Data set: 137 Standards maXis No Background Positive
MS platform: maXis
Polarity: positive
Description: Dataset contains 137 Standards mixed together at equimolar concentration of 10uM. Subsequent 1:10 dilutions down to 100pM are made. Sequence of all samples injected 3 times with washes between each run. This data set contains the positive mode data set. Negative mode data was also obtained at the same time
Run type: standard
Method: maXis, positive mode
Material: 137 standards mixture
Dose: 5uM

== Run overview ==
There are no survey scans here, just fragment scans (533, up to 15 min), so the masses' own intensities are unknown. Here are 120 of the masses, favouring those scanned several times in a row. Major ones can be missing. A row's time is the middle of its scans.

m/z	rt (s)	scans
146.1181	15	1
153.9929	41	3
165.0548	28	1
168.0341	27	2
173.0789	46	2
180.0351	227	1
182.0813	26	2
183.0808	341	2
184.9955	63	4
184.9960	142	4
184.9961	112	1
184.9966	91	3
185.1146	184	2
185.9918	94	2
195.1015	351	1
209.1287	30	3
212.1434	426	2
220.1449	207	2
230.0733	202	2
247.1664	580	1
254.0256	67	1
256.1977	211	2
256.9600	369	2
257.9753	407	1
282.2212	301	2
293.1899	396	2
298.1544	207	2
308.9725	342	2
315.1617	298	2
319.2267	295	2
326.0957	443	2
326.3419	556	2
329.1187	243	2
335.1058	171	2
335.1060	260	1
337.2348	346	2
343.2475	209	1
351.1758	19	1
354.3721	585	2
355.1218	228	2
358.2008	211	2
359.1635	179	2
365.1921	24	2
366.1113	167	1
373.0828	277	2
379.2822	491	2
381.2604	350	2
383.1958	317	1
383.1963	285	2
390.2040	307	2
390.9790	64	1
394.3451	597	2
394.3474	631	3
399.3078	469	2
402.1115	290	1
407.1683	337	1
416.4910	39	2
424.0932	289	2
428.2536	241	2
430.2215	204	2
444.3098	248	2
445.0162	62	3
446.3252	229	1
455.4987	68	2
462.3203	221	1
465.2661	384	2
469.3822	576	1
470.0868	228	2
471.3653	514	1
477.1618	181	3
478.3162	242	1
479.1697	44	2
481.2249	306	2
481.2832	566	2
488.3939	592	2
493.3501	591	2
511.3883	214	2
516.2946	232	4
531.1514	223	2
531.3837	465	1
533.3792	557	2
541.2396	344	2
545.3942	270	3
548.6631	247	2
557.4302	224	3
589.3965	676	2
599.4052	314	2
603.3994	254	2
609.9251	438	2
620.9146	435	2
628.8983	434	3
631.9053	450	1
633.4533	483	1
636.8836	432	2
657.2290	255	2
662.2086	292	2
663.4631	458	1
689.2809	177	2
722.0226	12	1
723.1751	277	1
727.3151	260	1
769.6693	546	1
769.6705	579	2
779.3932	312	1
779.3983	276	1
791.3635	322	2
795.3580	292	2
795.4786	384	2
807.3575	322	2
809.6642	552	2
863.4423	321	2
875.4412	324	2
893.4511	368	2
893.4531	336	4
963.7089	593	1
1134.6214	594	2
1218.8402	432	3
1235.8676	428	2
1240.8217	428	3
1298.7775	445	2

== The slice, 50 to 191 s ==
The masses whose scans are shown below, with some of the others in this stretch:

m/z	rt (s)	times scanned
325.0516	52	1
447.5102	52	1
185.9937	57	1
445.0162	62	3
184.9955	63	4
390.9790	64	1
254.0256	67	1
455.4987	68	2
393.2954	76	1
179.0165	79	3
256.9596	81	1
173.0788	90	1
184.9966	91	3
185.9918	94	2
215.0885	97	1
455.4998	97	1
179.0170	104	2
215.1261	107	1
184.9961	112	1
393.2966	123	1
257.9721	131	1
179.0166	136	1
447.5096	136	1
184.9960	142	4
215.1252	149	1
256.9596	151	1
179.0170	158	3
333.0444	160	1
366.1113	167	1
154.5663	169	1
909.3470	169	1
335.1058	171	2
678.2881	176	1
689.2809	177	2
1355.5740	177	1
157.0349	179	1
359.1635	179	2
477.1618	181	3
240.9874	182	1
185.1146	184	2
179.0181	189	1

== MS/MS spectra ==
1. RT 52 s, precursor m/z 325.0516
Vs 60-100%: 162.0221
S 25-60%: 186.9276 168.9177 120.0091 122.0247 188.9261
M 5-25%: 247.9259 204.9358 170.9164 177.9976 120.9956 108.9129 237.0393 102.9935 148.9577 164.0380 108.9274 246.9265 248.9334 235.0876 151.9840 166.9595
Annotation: Ion formula C10H17N2O6S2+; adduct and structure open. This scan alone may not settle the call.

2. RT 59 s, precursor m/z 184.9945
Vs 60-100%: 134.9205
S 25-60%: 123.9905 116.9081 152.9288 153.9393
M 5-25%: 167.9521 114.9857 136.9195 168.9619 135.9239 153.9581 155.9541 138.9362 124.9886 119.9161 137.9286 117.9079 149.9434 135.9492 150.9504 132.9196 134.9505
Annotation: Reads as inorganic or metal-containing ion.

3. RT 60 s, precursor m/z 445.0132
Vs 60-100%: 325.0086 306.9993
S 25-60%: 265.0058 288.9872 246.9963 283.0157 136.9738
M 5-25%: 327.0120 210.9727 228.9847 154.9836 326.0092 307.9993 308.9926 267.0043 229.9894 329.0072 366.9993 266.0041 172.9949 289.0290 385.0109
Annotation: Tentative formulas, best first: C10H15N4O12P2+ 0.16.

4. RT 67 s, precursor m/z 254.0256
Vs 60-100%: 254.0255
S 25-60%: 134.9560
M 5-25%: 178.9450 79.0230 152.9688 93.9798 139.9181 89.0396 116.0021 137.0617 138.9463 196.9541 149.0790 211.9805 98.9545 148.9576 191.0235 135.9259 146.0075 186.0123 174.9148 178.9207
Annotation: Ion formula probably C9H9ClN5S+. This scan alone may not settle the call.

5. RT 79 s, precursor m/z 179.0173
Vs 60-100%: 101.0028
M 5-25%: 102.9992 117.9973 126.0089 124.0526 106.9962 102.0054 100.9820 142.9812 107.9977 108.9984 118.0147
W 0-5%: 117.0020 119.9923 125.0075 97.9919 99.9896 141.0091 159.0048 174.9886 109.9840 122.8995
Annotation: Ion formula C4H12NaO2S2+; adduct and structure open. This ion alone may not settle the call.
Peak assignments:
101.0028 C2H6NaOS+ loss of C2H6OS
125.0075 C3H9OS2+ loss of CH3NaO

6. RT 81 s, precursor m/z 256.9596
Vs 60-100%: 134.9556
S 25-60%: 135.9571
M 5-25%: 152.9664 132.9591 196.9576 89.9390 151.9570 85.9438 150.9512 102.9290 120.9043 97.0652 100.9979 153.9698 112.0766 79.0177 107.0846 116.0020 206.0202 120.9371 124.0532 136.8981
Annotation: Unknown.

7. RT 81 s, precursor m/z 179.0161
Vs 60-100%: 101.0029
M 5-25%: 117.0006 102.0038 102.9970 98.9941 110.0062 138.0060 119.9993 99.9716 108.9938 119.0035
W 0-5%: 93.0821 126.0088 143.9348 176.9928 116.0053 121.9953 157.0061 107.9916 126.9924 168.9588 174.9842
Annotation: Ion formula probably C4H12NaO2S2+. This ion alone may not settle the call.
Peak assignments:
101.0029 C2H6NaOS+ loss of C2H6OS

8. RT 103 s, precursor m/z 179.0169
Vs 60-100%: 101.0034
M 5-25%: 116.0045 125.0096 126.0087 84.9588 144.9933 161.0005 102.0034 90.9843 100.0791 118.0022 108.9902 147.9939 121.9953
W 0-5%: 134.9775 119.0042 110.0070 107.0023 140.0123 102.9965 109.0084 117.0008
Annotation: Ion formula probably C4H12NaO2S2+. This ion alone may not settle the call.
Peak assignments:
101.0034 C2H6NaOS+ loss of C2H6OS
125.0096 C3H9OS2+ loss of CH3NaO

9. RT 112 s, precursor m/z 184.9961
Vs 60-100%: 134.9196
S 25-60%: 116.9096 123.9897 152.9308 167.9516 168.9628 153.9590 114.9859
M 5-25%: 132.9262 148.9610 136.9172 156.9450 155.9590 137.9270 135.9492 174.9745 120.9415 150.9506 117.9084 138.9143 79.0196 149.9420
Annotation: Reads as inorganic or metal-containing ion.

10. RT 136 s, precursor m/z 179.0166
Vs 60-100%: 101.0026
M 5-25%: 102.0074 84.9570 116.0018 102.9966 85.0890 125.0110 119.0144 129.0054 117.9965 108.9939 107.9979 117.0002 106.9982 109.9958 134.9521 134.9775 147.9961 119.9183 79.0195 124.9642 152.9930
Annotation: Ion formula probably C4H12NaO2S2+. This ion alone may not settle the call.
Peak assignments:
101.0026 C2H6NaOS+ loss of C2H6OS
106.9982 C3H7S2+

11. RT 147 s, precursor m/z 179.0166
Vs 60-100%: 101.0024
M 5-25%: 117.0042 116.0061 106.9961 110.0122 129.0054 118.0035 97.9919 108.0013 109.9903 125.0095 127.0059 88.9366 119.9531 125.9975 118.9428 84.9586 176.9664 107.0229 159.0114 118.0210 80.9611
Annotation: Ion formula C4H12NaO2S2+; adduct and structure open. This ion alone may not settle the call.
Peak assignments:
101.0024 C2H6NaOS+ loss of C2H6OS
125.0095 C3H9OS2+ loss of CH3NaO

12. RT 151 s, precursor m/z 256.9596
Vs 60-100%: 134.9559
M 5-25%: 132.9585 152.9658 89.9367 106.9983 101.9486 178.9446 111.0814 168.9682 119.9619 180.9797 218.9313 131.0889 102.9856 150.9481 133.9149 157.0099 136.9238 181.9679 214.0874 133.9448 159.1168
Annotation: Unknown.

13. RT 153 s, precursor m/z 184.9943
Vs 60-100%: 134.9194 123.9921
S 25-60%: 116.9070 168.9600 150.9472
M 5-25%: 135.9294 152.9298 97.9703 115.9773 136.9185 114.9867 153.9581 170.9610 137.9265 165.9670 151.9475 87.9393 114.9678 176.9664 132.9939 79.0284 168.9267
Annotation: Reads as inorganic or metal-containing ion. This scan alone may not settle the call.

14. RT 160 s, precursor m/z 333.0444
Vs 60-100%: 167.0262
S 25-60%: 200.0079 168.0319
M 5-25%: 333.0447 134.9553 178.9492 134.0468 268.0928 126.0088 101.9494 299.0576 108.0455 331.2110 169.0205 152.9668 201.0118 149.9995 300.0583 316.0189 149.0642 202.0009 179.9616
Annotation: Possibly a dimer of the ion at 167.0262. Neutral losses: H2S to 299.0576. By mass alone: 108.0455 C6H6NO+.

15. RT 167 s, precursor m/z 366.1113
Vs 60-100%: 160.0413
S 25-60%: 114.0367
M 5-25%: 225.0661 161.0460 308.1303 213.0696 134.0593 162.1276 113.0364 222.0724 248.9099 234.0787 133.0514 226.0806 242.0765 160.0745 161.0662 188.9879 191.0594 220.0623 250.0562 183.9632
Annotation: Likely formula C16H19N3O5S ([M+H]+, ion C16H20N3O5S+).
Peak assignments:
114.0367 C5H8NS+
134.0593 C8H8NO+
160.0413 C6H10NO2S+
160.0745 C10H10NO+
162.1276 C11H16N+
191.0594 C13H7N2+
213.0696 C9H13N2O2S+
220.0623 C8H14NO4S+
225.0661 C13H9N2O2+
234.0787 C9H16NO4S+

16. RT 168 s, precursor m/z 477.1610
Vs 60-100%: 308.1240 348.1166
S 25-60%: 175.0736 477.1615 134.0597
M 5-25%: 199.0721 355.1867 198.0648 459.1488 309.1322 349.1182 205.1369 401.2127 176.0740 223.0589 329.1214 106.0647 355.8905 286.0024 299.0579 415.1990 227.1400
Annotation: Formula C20H22N8O5, ion [M+Na]+. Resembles Methotrexate (CN(Cc1cnc2nc(N)nc(N)c2n1)c1ccc(C(=O)NC(CCC(=O)O)C(=O)O)cc1) but not peak for peak; possibly an isomer. (Organic acids and derivatives > Carboxylic acids and derivatives).
Peak assignments:
134.0597 C8H8NO+
348.1166 C15H15N7NaO2+
459.1488 C20H20N8NaO4+ loss of H2O
477.1615 C20H22N8NaO5+ (precursor)

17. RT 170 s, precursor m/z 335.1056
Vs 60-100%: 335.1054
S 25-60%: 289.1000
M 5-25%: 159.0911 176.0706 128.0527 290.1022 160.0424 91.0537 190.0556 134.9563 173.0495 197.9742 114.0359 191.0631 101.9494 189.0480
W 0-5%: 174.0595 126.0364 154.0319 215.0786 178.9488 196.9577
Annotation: [M+H]+ of C16H18N2O4S; probably Penicillin G, CC1(C)SC2C(NC(=O)Cc3ccccc3)C(=O)N2C1C(=O)O or a near isomer. This scan alone may not settle the call.
Peak assignments:
91.0537 C7H7+
114.0359 C5H8NS+
126.0364 C6H8NS+
128.0527 C6H10NS+
154.0319 C7H8NOS+
159.0911 C10H11N2+
160.0424 C6H10NO2S+
174.0595 C7H12NO2S+
176.0706 C10H10NO2+
189.0480 C10H9N2S+
191.0631 C10H11N2S+
289.1000 C15H17N2O2S+ loss of CH2O2
335.1054 C16H19N2O4S+ (precursor)
Possible structures for C16H18N2O4S [M+H]+ (probability):
Penicillin G, CC1(C)SC2C(NC(=O)Cc3ccccc3)C(=O)N2C1C(=O)O: 0.43
benzylpenillic acid, CC1(C)SC2C(C(=O)O)N=C(Cc3ccccc3)N2C1C(=O)O: 0.27
benzylpenicillenic acid, CC(C)(S)C(NC=C1N=C(Cc2ccccc2)OC1=O)C(=O)O: 0.09
CC1(C)SC(C2N=C(Cc3ccccc3)OC2=O)NC1C(=O)O: 0.03
not listed: 0.18

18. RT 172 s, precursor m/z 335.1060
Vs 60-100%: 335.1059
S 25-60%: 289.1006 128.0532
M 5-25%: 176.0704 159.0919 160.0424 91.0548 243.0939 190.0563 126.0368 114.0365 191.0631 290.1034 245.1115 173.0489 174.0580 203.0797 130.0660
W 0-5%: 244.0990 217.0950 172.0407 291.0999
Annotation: C16H18N2O4S, [M+H]+: Penicillin G or an isomer (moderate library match). CC1(C)SC2C(NC(=O)Cc3ccccc3)C(=O)N2C1C(=O)O. Compound class: Carboxylic acids and derivatives.
Peak assignments:
128.0532 C6H10NS+
159.0919 C10H11N2+
160.0424 C6H10NO2S+
174.0580 C7H12NO2S+
176.0704 C10H10NO2+
243.0939 C14H15N2S+ loss of C2H4O4
245.1115 C14H17N2S+ loss of C2H2O4
289.1006 C15H17N2O2S+ loss of CH2O2
335.1059 C16H19N2O4S+ (precursor)

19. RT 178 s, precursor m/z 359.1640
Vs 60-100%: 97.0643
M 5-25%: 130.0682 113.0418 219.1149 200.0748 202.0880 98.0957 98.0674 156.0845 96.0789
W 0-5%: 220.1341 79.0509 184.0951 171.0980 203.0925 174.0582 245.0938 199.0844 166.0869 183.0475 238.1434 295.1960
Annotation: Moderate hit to Cilastatin, CC1(C)CC1C(=O)NC(=CCCCCSCC(N)C(=O)O)C(=O)O; C16H26N2O5S as [M+H]+. The formula is firmer than the structure.
Peak assignments:
97.0643 C6H9O+
98.0957 C6H12N+
113.0418 C6H9S+
130.0682 C6H12NS+
156.0845 C8H14NS+
166.0869 C9H12NO2+
174.0582 C7H12NO2S+
184.0951 C9H14NO3+
200.0748 C9H14NO2S+
202.0880 C9H16NO2S+
219.1149 C9H19N2O2S+
220.1341 C13H18NO2+
238.1434 C13H20NO3+

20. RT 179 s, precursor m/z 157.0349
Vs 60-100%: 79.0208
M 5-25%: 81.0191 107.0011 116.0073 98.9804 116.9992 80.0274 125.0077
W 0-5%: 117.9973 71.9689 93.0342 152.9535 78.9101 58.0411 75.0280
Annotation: Ion formula C4H13O2S2+; adduct and structure open.
Peak assignments:
79.0208 C2H7OS+ loss of C2H6OS
125.0077 C3H9OS2+ loss of CH4O

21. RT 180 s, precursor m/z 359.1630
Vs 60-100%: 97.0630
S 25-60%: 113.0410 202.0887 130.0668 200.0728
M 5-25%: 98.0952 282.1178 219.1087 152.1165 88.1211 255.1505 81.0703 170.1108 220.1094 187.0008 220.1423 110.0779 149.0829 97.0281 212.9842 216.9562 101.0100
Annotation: Ion formula C16H27N2O5S+; adduct and structure open. Class: Carboxylic acids and derivatives.
Peak assignments:
81.0703 C6H9+
97.0281 C5H5O2+
98.0952 C6H12N+
113.0410 C6H9S+
200.0728 C9H14NO2S+
202.0887 C9H16NO2S+
282.1178 C14H20NO3S+ loss of C2H7NO2

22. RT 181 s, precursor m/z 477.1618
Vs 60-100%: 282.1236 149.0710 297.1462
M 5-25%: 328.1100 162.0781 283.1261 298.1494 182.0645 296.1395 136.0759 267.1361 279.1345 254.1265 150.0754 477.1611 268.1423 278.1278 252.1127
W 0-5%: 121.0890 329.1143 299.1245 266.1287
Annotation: Tentatively Methotrexate, CN(Cc1cnc2nc(=N)[nH]c(N)c2n1)c1ccc(C(=O)NC(CCC(=O)O)C(=O)O)cc1 or a related isomer (C20H22N8O5, [M+Na]+). This scan alone may not settle the call.
Peak assignments:
136.0759 C8H10NO+
149.0710 C8H9N2O+
162.0781 C7H8N5+
296.1395 C17H18N3O2+
328.1100 C12H15N7NaO3+
477.1611 C20H22N8NaO5+ (precursor)
Possible structures for C20H22N8O5 [M+Na]+ (probability):
Methotrexate, CN(Cc1cnc2nc(=N)[nH]c(N)c2n1)c1ccc(C(=O)NC(CCC(=O)O)C(=O)O)cc1: 0.35
CN(Cc1cnc2c(N)nc(N)nc2n1)c1ccc(C(=O)NC(CCC(=O)O)C(=O)O)cc1: 0.03
not listed: 0.62

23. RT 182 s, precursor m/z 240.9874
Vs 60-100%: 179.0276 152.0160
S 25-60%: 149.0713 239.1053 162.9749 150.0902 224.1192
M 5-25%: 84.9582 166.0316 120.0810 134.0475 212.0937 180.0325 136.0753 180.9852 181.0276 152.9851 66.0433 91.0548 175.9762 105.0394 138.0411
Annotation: Not annotated.

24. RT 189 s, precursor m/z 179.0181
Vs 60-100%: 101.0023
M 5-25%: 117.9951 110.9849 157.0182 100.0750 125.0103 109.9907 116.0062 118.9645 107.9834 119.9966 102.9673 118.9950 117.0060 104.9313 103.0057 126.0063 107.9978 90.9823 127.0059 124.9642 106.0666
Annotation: Ion formula probably C4H12NaO2S2+. This ion alone may not settle the call.
Peak assignments:
101.0023 C2H6NaOS+ loss of C2H6OS
125.0103 C3H9OS2+ loss of CH3NaO

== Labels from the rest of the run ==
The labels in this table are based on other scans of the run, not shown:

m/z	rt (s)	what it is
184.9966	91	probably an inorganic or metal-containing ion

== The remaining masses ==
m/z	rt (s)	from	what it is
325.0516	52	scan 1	probably C10H17N2O6S2+
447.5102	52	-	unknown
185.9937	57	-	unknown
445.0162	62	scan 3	unknown
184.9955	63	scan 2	probably an inorganic or metal-containing ion
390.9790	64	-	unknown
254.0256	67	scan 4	tentatively C9H9ClN5S+
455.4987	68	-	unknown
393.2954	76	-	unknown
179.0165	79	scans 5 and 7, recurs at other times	probably C4H12NaO2S2+ (perhaps background, or a peak's tail)
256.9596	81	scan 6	unknown
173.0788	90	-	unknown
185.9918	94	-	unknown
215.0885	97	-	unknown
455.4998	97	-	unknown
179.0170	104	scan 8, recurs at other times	tentatively C4H12NaO2S2+ (perhaps background, or a peak's tail)
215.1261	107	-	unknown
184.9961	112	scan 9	probably an inorganic or metal-containing ion
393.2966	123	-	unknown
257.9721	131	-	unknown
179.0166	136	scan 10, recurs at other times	tentatively C4H12NaO2S2+ (perhaps background, or a peak's tail)
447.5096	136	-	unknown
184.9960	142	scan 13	probably an inorganic or metal-containing ion
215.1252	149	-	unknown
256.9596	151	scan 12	unknown
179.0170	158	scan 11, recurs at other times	probably C4H12NaO2S2+ (perhaps background, or a peak's tail)
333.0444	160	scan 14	unknown
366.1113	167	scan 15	probably C16H19N3O5S [M+H]+
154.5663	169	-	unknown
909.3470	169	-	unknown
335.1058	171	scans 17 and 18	likely Penicillin G or an isomer, C16H18N2O4S [M+H]+
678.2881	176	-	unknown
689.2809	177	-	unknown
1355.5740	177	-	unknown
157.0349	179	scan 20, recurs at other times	C4H13O2S2+ (perhaps background, or a peak's tail)
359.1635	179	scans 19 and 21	tentatively Cilastatin or an isomer, C16H26N2O5S [M+H]+
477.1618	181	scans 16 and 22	tentatively Methotrexate or an isomer, C20H22N8O5 [M+Na]+
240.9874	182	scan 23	unknown
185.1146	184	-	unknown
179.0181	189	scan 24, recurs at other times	tentatively C4H12NaO2S2+ (perhaps background, or a peak's tail)